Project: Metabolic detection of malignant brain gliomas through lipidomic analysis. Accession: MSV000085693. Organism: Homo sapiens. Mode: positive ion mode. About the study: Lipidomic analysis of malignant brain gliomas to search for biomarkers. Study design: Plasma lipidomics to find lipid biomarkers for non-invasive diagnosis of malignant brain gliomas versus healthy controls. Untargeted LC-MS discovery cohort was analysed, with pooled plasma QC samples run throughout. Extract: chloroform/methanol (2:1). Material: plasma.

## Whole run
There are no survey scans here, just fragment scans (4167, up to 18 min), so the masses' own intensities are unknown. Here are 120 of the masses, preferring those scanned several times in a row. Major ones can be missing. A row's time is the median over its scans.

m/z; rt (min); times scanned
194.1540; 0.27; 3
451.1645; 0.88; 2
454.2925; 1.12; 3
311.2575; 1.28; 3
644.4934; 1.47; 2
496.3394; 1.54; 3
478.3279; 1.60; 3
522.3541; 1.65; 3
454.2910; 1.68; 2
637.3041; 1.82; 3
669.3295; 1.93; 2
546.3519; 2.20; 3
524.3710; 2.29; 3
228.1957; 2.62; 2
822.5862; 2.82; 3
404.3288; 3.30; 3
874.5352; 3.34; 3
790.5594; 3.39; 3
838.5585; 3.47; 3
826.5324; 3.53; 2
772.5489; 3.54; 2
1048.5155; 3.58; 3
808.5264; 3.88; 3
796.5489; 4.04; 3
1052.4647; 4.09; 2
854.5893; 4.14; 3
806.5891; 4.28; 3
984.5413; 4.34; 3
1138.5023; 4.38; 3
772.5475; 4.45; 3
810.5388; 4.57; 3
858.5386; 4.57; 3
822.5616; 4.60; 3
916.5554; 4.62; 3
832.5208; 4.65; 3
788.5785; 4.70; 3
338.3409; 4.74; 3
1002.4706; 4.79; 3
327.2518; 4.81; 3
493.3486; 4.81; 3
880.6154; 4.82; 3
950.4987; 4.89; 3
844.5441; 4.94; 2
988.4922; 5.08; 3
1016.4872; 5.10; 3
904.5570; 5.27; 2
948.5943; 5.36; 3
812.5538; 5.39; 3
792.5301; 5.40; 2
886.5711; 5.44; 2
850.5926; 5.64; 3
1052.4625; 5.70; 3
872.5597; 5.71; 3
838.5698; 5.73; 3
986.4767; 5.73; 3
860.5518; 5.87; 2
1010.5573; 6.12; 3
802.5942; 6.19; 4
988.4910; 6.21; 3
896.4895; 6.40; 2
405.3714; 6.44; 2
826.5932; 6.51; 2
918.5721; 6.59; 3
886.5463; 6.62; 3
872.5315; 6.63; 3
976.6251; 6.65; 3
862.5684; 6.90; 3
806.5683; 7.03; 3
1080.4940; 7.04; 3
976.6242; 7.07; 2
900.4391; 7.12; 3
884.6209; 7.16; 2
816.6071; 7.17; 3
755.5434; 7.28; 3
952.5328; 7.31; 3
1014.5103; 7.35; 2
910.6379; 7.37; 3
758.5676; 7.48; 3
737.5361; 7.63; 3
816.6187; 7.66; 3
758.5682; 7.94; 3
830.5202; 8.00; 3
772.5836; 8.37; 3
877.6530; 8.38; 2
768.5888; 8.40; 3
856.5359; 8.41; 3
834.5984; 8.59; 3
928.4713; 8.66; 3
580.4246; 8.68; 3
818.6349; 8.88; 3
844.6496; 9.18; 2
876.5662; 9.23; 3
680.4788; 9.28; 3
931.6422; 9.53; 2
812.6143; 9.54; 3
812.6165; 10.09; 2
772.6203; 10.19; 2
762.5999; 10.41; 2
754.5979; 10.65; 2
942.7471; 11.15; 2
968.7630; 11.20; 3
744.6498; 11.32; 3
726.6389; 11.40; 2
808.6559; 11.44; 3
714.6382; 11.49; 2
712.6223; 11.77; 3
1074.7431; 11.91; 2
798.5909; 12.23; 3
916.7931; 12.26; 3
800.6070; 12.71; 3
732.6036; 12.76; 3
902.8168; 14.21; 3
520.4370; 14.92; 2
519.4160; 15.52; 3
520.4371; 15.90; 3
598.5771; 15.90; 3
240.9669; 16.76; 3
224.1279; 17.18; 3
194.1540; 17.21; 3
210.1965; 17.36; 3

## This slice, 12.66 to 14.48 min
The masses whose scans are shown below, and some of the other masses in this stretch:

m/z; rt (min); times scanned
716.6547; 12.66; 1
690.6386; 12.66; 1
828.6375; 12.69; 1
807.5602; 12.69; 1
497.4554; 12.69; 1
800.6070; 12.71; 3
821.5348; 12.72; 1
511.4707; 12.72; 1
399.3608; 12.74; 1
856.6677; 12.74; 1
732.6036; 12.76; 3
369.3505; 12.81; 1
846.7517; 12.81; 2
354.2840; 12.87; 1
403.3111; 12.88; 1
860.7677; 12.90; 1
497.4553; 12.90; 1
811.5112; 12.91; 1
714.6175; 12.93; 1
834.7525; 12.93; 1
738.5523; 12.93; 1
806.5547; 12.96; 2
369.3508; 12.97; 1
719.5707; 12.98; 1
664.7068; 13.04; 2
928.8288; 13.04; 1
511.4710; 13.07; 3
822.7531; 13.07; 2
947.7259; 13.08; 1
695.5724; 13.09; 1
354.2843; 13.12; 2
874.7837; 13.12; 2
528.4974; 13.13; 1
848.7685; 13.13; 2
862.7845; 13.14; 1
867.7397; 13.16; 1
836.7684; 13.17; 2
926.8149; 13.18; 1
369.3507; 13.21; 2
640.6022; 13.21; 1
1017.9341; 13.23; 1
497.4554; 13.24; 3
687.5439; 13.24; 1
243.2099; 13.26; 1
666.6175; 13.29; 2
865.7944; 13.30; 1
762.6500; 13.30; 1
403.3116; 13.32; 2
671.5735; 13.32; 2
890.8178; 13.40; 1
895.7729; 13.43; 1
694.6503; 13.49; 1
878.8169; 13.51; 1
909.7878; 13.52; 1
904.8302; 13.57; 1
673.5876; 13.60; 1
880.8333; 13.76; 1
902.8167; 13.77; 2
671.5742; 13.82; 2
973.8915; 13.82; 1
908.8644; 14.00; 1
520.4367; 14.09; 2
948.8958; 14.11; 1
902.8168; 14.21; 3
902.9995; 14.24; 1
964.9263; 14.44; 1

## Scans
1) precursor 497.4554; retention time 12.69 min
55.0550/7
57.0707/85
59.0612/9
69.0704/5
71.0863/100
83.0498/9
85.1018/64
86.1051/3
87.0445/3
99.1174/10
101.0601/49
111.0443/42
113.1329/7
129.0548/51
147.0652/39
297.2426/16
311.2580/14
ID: The ion is C31H61O4+. Likely class: Fatty Acyls.
Assigned peaks: 55.0550 C4H7+; 57.0707 C4H9+; 69.0704 C5H9+; 71.0863 C5H11+; 83.0498 C5H7O+; 85.1018 C6H13+; 99.1174 C7H15+; 101.0601 C5H9O2+; 111.0443 C6H7O2+; 113.1329 C8H17+; 129.0548 C6H9O3+; 147.0652 C6H11O4+; 297.2426 C18H33O3+; 311.2580 C19H35O3+

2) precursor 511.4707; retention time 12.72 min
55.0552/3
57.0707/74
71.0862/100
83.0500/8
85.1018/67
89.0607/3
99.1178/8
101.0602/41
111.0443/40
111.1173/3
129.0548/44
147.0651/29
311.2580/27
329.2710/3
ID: The ion is C32H63O4+. Likely class: Fatty Acyls.
Assigned peaks: 57.0707 C4H9+; 71.0862 C5H11+; 83.0500 C5H7O+; 85.1018 C6H13+; 99.1178 C7H15+; 101.0602 C5H9O2+; 111.0443 C6H7O2+; 129.0548 C6H9O3+; 147.0651 C6H11O4+; 311.2580 C19H35O3+

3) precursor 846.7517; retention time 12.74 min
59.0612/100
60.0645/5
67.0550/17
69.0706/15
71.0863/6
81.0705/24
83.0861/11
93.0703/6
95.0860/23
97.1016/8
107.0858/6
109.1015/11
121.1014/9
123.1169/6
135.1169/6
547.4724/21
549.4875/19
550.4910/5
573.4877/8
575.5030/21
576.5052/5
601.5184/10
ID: Level 3: TG 50:3 | C53H96O6 | [M+NH4]+.
Assigned peaks: 67.0550 C5H7+; 69.0706 C5H9+; 71.0863 C5H11+; 81.0705 C6H9+; 83.0861 C6H11+; 93.0703 C7H9+; 95.0860 C7H11+; 97.1016 C7H13+; 107.0858 C8H11+; 109.1015 C8H13+; 121.1014 C9H13+; 123.1169 C9H15+; 135.1169 C10H15+; 547.4724 C35H63O4+; 549.4875 C35H65O4+; 573.4877 C37H65O4+; 575.5030 C37H67O4+; 601.5184 C39H69O4+

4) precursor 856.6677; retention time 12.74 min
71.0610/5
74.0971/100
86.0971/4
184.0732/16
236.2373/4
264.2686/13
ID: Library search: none. Formula: undetermined. Fragments with one fitting formula: 74.0971 C4H12N+, 71.0610 C3H7N2+.

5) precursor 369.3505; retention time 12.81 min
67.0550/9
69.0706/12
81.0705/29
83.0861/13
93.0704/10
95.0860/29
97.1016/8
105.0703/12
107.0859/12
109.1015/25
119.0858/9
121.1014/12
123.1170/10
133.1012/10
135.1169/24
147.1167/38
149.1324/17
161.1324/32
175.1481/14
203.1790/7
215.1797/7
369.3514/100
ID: The ion is C27H45+. Likely class: Steroids and steroid derivatives. Possibly formed in the source.
Assigned peaks: 67.0550 C5H7+; 69.0706 C5H9+; 81.0705 C6H9+; 83.0861 C6H11+; 93.0704 C7H9+; 95.0860 C7H11+; 97.1016 C7H13+; 105.0703 C8H9+; 107.0859 C8H11+; 109.1015 C8H13+; 119.0858 C9H11+; 121.1014 C9H13+; 123.1170 C9H15+; 133.1012 C10H13+; 135.1169 C10H15+; 147.1167 C11H15+; 149.1324 C11H17+; 161.1324 C12H17+; 175.1481 C13H19+; 203.1790 C15H23+; 215.1797 C16H23+; 369.3514 C27H45+ (precursor)

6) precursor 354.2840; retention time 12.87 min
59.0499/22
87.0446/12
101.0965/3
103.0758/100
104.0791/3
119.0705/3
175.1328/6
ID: Ion C17H40NO6+, likely [M+NH4]+ of C17H36O6; structure open. Likely class: Organooxygen compounds.
Structure candidates for C17H36O6 [M+NH4]+, most likely first: 0.42 CCCCOCCOCCOCOCCOCCOCCCC; 0.58 not listed
Assigned peaks: 59.0499 C3H7O+; 87.0446 C4H7O2+; 103.0758 C5H11O2+; 175.1328 C9H19O3+

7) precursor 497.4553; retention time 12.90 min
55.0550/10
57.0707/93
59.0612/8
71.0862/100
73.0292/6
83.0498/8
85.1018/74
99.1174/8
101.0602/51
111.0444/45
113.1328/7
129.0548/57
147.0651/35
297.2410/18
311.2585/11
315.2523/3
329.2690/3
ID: The ion is C31H61O4+. Likely class: Fatty Acyls.
Assigned peaks: 55.0550 C4H7+; 57.0707 C4H9+; 71.0862 C5H11+; 73.0292 C3H5O2+; 83.0498 C5H7O+; 85.1018 C6H13+; 99.1174 C7H15+; 101.0602 C5H9O2+; 111.0444 C6H7O2+; 113.1328 C8H17+; 129.0548 C6H9O3+; 147.0651 C6H11O4+; 311.2585 C19H35O3+

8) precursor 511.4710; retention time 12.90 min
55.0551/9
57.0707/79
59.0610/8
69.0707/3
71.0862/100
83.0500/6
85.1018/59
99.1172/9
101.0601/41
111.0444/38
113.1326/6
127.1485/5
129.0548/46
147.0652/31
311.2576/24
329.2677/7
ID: The ion is C32H63O4+. Likely class: Fatty Acyls.
Assigned peaks: 55.0551 C4H7+; 57.0707 C4H9+; 71.0862 C5H11+; 83.0500 C5H7O+; 85.1018 C6H13+; 99.1172 C7H15+; 101.0601 C5H9O2+; 111.0444 C6H7O2+; 113.1326 C8H17+; 127.1485 C9H19+; 129.0548 C6H9O3+; 147.0652 C6H11O4+; 311.2576 C19H35O3+; 329.2677 C19H37O4+

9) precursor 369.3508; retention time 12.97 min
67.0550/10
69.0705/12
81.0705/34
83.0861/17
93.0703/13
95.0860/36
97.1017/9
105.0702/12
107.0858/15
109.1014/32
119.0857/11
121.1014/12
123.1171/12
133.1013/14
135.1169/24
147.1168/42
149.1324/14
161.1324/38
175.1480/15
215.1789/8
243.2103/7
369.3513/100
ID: The ion is C27H45+. Likely class: Steroids and steroid derivatives. Possibly formed in the source.
Assigned peaks: 67.0550 C5H7+; 69.0705 C5H9+; 81.0705 C6H9+; 83.0861 C6H11+; 93.0703 C7H9+; 95.0860 C7H11+; 97.1017 C7H13+; 105.0702 C8H9+; 107.0858 C8H11+; 109.1014 C8H13+; 119.0857 C9H11+; 121.1014 C9H13+; 123.1171 C9H15+; 133.1013 C10H13+; 135.1169 C10H15+; 147.1168 C11H15+; 149.1324 C11H17+; 161.1324 C12H17+; 175.1480 C13H19+; 215.1789 C16H23+; 243.2103 C18H27+; 369.3513 C27H45+ (precursor)

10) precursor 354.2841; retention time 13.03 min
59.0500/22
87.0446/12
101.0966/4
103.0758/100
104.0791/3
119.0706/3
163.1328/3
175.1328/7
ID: Ion C17H40NO6+, likely [M+NH4]+ of C17H36O6; structure open. Likely class: Organooxygen compounds.
Structure candidates for C17H36O6 [M+NH4]+, most likely first: 0.42 CCCCOCCOCCOCOCCOCCOCCCC; 0.58 not listed
Assigned peaks: 59.0500 C3H7O+; 87.0446 C4H7O2+; 103.0758 C5H11O2+; 175.1328 C9H19O3+

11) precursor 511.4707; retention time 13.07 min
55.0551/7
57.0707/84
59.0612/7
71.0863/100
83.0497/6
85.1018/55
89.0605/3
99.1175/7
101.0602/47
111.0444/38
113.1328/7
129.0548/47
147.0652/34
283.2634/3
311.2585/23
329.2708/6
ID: The ion is C32H63O4+. Likely class: Fatty Acyls.
Assigned peaks: 55.0551 C4H7+; 57.0707 C4H9+; 71.0863 C5H11+; 83.0497 C5H7O+; 85.1018 C6H13+; 99.1175 C7H15+; 101.0602 C5H9O2+; 111.0444 C6H7O2+; 113.1328 C8H17+; 129.0548 C6H9O3+; 147.0652 C6H11O4+; 311.2585 C19H35O3+; 329.2708 C19H37O4+

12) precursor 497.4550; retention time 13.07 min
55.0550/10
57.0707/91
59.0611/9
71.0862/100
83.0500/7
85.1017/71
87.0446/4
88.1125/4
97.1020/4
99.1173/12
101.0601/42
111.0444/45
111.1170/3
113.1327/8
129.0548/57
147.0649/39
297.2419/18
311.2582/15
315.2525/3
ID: The ion is C31H61O4+. Likely class: Fatty Acyls.
Assigned peaks: 55.0550 C4H7+; 57.0707 C4H9+; 71.0862 C5H11+; 83.0500 C5H7O+; 85.1017 C6H13+; 99.1173 C7H15+; 101.0601 C5H9O2+; 111.0444 C6H7O2+; 113.1327 C8H17+; 129.0548 C6H9O3+; 147.0649 C6H11O4+; 297.2419 C18H33O3+; 311.2582 C19H35O3+

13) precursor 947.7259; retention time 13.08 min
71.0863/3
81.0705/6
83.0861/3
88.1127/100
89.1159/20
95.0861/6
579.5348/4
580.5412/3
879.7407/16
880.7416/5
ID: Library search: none. Formula: undetermined. Fragments with one fitting formula: 95.0861 C7H11+, 88.1127 C5H14N+, 81.0705 C6H9+.

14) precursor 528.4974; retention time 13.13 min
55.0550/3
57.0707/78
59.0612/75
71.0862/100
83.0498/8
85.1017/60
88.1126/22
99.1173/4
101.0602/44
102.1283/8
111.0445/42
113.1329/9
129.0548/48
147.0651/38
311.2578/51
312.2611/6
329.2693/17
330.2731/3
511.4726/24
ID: The ion is C32H66NO4+. Likely class: Fatty Acyls.
Assigned peaks: 57.0707 C4H9+; 71.0862 C5H11+; 83.0498 C5H7O+; 85.1017 C6H13+; 101.0602 C5H9O2+; 111.0445 C6H7O2+; 113.1329 C8H17+; 129.0548 C6H9O3+; 147.0651 C6H11O4+; 329.2693 C19H37O4+; 511.4726 C32H63O4+ (loss of NH3)

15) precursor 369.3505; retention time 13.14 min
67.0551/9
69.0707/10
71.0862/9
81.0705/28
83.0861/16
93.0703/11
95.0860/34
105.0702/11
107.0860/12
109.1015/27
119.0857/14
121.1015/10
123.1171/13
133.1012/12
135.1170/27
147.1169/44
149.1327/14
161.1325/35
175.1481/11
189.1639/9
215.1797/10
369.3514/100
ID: The ion is C27H45+. Likely class: Steroids and steroid derivatives.
Assigned peaks: 67.0551 C5H7+; 69.0707 C5H9+; 71.0862 C5H11+; 81.0705 C6H9+; 83.0861 C6H11+; 93.0703 C7H9+; 95.0860 C7H11+; 105.0702 C8H9+; 107.0860 C8H11+; 109.1015 C8H13+; 119.0857 C9H11+; 121.1015 C9H13+; 123.1171 C9H15+; 133.1012 C10H13+; 135.1170 C10H15+; 147.1169 C11H15+; 149.1327 C11H17+; 161.1325 C12H17+; 175.1481 C13H19+; 189.1639 C14H21+; 215.1797 C16H23+; 369.3514 C27H45+ (precursor)

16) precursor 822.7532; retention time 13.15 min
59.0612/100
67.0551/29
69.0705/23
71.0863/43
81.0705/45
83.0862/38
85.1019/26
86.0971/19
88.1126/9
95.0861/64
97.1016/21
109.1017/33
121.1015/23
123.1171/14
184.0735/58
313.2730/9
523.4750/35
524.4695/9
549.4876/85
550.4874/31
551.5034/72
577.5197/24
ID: Level 4: C51H100NO6+.
Assigned peaks: 67.0551 C5H7+; 69.0705 C5H9+; 71.0863 C5H11+; 81.0705 C6H9+; 83.0862 C6H11+; 85.1019 C6H13+; 86.0971 C5H12N+; 88.1126 C5H14N+; 95.0861 C7H11+; 97.1016 C7H13+; 109.1017 C8H13+; 121.1015 C9H13+; 123.1171 C9H15+; 313.2730 C19H37O3+; 523.4750 C33H63O4+; 524.4695 C32H62NO4+; 549.4876 C35H65O4+; 550.4874 C34H64NO4+; 551.5034 C35H67O4+; 577.5197 C37H69O4+

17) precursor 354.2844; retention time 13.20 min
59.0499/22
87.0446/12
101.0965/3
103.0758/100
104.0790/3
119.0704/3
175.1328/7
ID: Ion C17H40NO6+, likely [M+NH4]+ of C17H36O6; structure open. Likely class: Organooxygen compounds.
Structure candidates for C17H36O6 [M+NH4]+, most likely first: 0.42 CCCCOCCOCCOCOCCOCCOCCCC; 0.58 not listed
Assigned peaks: 59.0499 C3H7O+; 87.0446 C4H7O2+; 103.0758 C5H11O2+; 175.1328 C9H19O3+

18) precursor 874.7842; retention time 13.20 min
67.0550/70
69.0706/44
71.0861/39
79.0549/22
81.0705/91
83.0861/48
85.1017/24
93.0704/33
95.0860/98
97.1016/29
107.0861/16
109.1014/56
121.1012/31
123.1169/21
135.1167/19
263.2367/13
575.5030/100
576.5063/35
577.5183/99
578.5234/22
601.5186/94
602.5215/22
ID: The ion is C55H104NO6+. Likely class: Glycerolipids.
Assigned peaks: 67.0550 C5H7+; 69.0706 C5H9+; 71.0861 C5H11+; 79.0549 C6H7+; 81.0705 C6H9+; 83.0861 C6H11+; 85.1017 C6H13+; 93.0704 C7H9+; 95.0860 C7H11+; 97.1016 C7H13+; 107.0861 C8H11+; 109.1014 C8H13+; 121.1012 C9H13+; 123.1169 C9H15+; 135.1167 C10H15+; 263.2367 C18H31O+; 575.5030 C37H67O4+; 577.5183 C37H69O4+; 601.5186 C39H69O4+

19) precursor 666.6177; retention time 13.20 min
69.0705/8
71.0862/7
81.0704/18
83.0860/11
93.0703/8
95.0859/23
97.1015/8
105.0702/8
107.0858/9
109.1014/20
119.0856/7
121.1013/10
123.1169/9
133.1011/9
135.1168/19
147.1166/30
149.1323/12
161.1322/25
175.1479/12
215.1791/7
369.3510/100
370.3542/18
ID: CE 18:2, C45H76O2, [M+NH4]+; cholesteryl ester by its class-specific fragments. The chain is known only by its carbons and double bonds.
Assigned peaks: 69.0705 C5H9+; 71.0862 C5H11+; 81.0704 C6H9+; 83.0860 C6H11+; 93.0703 C7H9+; 95.0859 C7H11+; 97.1015 C7H13+; 105.0702 C8H9+; 107.0858 C8H11+; 109.1014 C8H13+; 119.0856 C9H11+; 121.1013 C9H13+; 123.1169 C9H15+; 133.1011 C10H13+; 135.1168 C10H15+; 147.1166 C11H15+; 149.1323 C11H17+; 161.1322 C12H17+; 175.1479 C13H19+; 215.1791 C16H23+; 369.3510 C27H45+

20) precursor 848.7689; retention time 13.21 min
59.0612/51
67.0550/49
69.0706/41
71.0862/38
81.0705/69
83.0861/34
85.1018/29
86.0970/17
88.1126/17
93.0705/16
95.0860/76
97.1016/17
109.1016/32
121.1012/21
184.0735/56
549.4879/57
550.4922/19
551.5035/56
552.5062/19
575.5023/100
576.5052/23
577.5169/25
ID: Level 4: C53H102NO6+.
Assigned peaks: 67.0550 C5H7+; 69.0706 C5H9+; 71.0862 C5H11+; 81.0705 C6H9+; 83.0861 C6H11+; 85.1018 C6H13+; 86.0970 C5H12N+; 88.1126 C5H14N+; 93.0705 C7H9+; 95.0860 C7H11+; 97.1016 C7H13+; 109.1016 C8H13+; 121.1012 C9H13+; 549.4879 C35H65O4+; 551.5035 C35H67O4+; 575.5023 C37H67O4+

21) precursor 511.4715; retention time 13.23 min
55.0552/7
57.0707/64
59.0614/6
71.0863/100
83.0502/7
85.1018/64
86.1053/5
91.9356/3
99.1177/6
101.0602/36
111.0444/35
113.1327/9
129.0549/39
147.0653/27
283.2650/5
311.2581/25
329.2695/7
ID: The ion is C32H63O4+. Likely class: Fatty Acyls.
Assigned peaks: 55.0552 C4H7+; 57.0707 C4H9+; 71.0863 C5H11+; 83.0502 C5H7O+; 85.1018 C6H13+; 99.1177 C7H15+; 101.0602 C5H9O2+; 111.0444 C6H7O2+; 113.1327 C8H17+; 129.0549 C6H9O3+; 147.0653 C6H11O4+; 283.2650 C18H35O2+; 311.2581 C19H35O3+; 329.2695 C19H37O4+

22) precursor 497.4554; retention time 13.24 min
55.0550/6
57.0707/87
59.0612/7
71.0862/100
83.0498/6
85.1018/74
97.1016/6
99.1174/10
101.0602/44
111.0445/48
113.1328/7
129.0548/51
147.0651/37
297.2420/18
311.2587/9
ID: The ion is C31H61O4+. Likely class: Fatty Acyls.
Assigned peaks: 55.0550 C4H7+; 57.0707 C4H9+; 71.0862 C5H11+; 83.0498 C5H7O+; 85.1018 C6H13+; 97.1016 C7H13+; 99.1174 C7H15+; 101.0602 C5H9O2+; 111.0445 C6H7O2+; 113.1328 C8H17+; 129.0548 C6H9O3+; 147.0651 C6H11O4+; 297.2420 C18H33O3+; 311.2587 C19H35O3+

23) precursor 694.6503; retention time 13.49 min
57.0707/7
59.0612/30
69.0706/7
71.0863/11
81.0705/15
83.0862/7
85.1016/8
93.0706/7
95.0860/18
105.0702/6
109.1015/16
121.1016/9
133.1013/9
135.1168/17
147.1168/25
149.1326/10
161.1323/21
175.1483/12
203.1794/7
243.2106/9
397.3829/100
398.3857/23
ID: Ion C47H84NO2+, likely [M+NH4]+ of C47H80O2; structure open. Likely class: Steroids and steroid derivatives.
Structure candidates for C47H80O2 [M+NH4]+, most likely first: 0.11 CCCCCCCCC=CCC=CCCCCC(=O)OC1CCC2(C)C(=CCC3C2CCC2(C)C(C(C)CCC(CC)C(C)C)CCC32)C1 (in silico); 0.04 CCCCCCCCCC=CC=CCCCCCC(=O)OC1CCC2(C)C(=CCC3C2CCC2(C)C(C(C)CCC(C)C(C)C)CCC32)C1; 0.85 not listed
Assigned peaks: 57.0707 C4H9+; 69.0706 C5H9+; 71.0863 C5H11+; 81.0705 C6H9+; 83.0862 C6H11+; 85.1016 C6H13+; 93.0706 C7H9+; 95.0860 C7H11+; 105.0702 C8H9+; 109.1015 C8H13+; 121.1016 C9H13+; 133.1013 C10H13+; 135.1168 C10H15+; 147.1168 C11H15+; 149.1326 C11H17+; 161.1323 C12H17+; 175.1483 C13H19+; 203.1794 C15H23+; 243.2106 C18H27+; 397.3829 C29H49+

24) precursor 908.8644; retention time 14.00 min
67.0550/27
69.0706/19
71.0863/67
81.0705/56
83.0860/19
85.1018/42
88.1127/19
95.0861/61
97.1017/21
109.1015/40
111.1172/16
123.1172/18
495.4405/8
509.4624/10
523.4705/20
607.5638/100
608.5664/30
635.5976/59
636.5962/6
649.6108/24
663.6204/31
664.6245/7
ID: The ion is C57H114NO6+. Likely class: Glycerolipids.
Assigned peaks: 67.0550 C5H7+; 69.0706 C5H9+; 71.0863 C5H11+; 81.0705 C6H9+; 83.0860 C6H11+; 85.1018 C6H13+; 95.0861 C7H11+; 97.1017 C7H13+; 109.1015 C8H13+; 111.1172 C8H15+; 123.1172 C9H15+; 495.4405 C31H59O4+; 523.4705 C33H63O4+; 635.5976 C41H79O4+; 636.5962 C40H78NO4+; 649.6108 C42H81O4+

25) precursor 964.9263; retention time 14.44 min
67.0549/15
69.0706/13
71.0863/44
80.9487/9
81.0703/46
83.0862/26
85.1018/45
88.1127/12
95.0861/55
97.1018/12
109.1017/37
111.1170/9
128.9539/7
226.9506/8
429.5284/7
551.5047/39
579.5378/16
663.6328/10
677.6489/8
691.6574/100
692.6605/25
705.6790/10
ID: The ion is C61H122NO6+. Likely class: Glycerolipids.
Assigned peaks: 67.0549 C5H7+; 69.0706 C5H9+; 71.0863 C5H11+; 81.0703 C6H9+; 83.0862 C6H11+; 85.1018 C6H13+; 95.0861 C7H11+; 97.1018 C7H13+; 109.1017 C8H13+; 111.1170 C8H15+; 551.5047 C35H67O4+; 579.5378 C37H71O4+; 663.6328 C43H83O4+; 677.6489 C44H85O4+; 705.6790 C46H89O4+

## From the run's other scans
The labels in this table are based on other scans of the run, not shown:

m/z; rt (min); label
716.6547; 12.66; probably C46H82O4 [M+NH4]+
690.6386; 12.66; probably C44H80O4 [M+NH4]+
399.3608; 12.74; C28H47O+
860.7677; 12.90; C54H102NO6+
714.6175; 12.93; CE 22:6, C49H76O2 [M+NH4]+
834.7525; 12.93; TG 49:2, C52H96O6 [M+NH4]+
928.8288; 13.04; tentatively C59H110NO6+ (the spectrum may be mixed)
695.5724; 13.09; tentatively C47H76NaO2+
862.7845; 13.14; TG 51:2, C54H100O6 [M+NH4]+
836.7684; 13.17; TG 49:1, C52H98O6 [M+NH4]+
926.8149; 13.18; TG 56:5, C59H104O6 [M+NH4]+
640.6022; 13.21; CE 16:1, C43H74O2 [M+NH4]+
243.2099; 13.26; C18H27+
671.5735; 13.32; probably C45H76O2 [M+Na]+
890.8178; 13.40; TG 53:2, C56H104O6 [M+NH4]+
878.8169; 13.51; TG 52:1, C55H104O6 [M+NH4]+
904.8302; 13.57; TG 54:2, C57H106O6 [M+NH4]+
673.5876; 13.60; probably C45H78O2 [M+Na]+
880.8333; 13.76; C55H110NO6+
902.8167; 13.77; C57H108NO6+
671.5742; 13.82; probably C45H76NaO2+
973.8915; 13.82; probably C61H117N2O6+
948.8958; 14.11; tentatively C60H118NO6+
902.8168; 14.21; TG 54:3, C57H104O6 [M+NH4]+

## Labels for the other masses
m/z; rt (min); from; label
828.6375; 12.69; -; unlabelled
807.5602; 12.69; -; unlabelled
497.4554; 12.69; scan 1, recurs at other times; C31H61O4+ (perhaps background, or a peak's tail)
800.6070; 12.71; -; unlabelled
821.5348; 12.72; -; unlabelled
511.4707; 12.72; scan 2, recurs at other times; C32H63O4+ (perhaps background, or a peak's tail)
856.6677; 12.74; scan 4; unlabelled
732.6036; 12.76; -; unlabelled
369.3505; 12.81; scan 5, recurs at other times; C27H45+ (perhaps background, or a peak's tail)
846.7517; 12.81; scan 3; TG 50:3, C53H96O6 [M+NH4]+
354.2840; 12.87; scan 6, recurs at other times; probably C17H36O6 [M+NH4]+ (perhaps background, or a peak's tail)
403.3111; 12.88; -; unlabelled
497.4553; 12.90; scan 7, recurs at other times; C31H61O4+ (perhaps background, or a peak's tail)
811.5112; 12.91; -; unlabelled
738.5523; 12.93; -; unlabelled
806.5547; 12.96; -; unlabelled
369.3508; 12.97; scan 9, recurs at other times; C27H45+ (perhaps background, or a peak's tail)
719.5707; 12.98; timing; probably [M+Na]+ of the molecule that gives 714.6175 (CE 22:6)
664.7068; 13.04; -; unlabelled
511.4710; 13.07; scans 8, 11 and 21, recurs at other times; C32H63O4+ (perhaps background, or a peak's tail)
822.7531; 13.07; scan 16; C51H100NO6+
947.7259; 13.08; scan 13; unlabelled
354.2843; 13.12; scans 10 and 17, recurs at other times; probably C17H36O6 [M+NH4]+ (perhaps background, or a peak's tail)
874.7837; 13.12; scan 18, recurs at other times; C55H104NO6+ (perhaps background, or a peak's tail)
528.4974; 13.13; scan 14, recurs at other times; C32H66NO4+ (perhaps background, or a peak's tail)
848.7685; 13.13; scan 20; C53H102NO6+
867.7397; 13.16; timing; probably [M+Na]+ of the molecule that gives 862.7845 (TG 51:2)
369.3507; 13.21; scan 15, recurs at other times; C27H45+ (perhaps background, or a peak's tail)
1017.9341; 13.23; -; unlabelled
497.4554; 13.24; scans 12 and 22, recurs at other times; C31H61O4+ (perhaps background, or a peak's tail)
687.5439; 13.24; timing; probably [M+K]+ of the molecule that gives 671.5735 (C45H76O2)
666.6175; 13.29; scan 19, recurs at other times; CE 18:2, C45H76O2 [M+NH4]+ (perhaps background, or a peak's tail)
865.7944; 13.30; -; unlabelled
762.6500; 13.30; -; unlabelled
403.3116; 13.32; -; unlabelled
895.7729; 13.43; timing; probably [M+Na]+ of the molecule that gives 890.8178 (TG 53:2)
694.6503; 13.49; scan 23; probably C47H80O2 [M+NH4]+
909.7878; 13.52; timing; probably [M+Na]+ of the molecule that gives 904.8302 (TG 54:2)
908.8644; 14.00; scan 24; C57H114NO6+
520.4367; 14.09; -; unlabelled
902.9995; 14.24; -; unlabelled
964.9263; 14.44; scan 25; C61H122NO6+

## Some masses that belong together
- At 12.93 min, 2 masses probably come from one molecule, CE 22:6 (C49H76O2): 714.6175 [M+NH4]+ and 719.5707 [M+Na]+.
- At 13.14 min, 2 masses probably come from one molecule, TG 51:2 (C54H100O6): 862.7845 [M+NH4]+ and 867.7397 [M+Na]+.
- At 13.32 min, 2 masses probably come from one molecule, C45H76O2: 671.5735 [M+Na]+ and 687.5439 [M+K]+.
- At 13.40 min, 2 masses probably come from one molecule, TG 53:2 (C56H104O6): 890.8178 [M+NH4]+ and 895.7729 [M+Na]+.
- At 13.57 min, 2 masses probably come from one molecule, TG 54:2 (C57H106O6): 904.8302 [M+NH4]+ and 909.7878 [M+Na]+.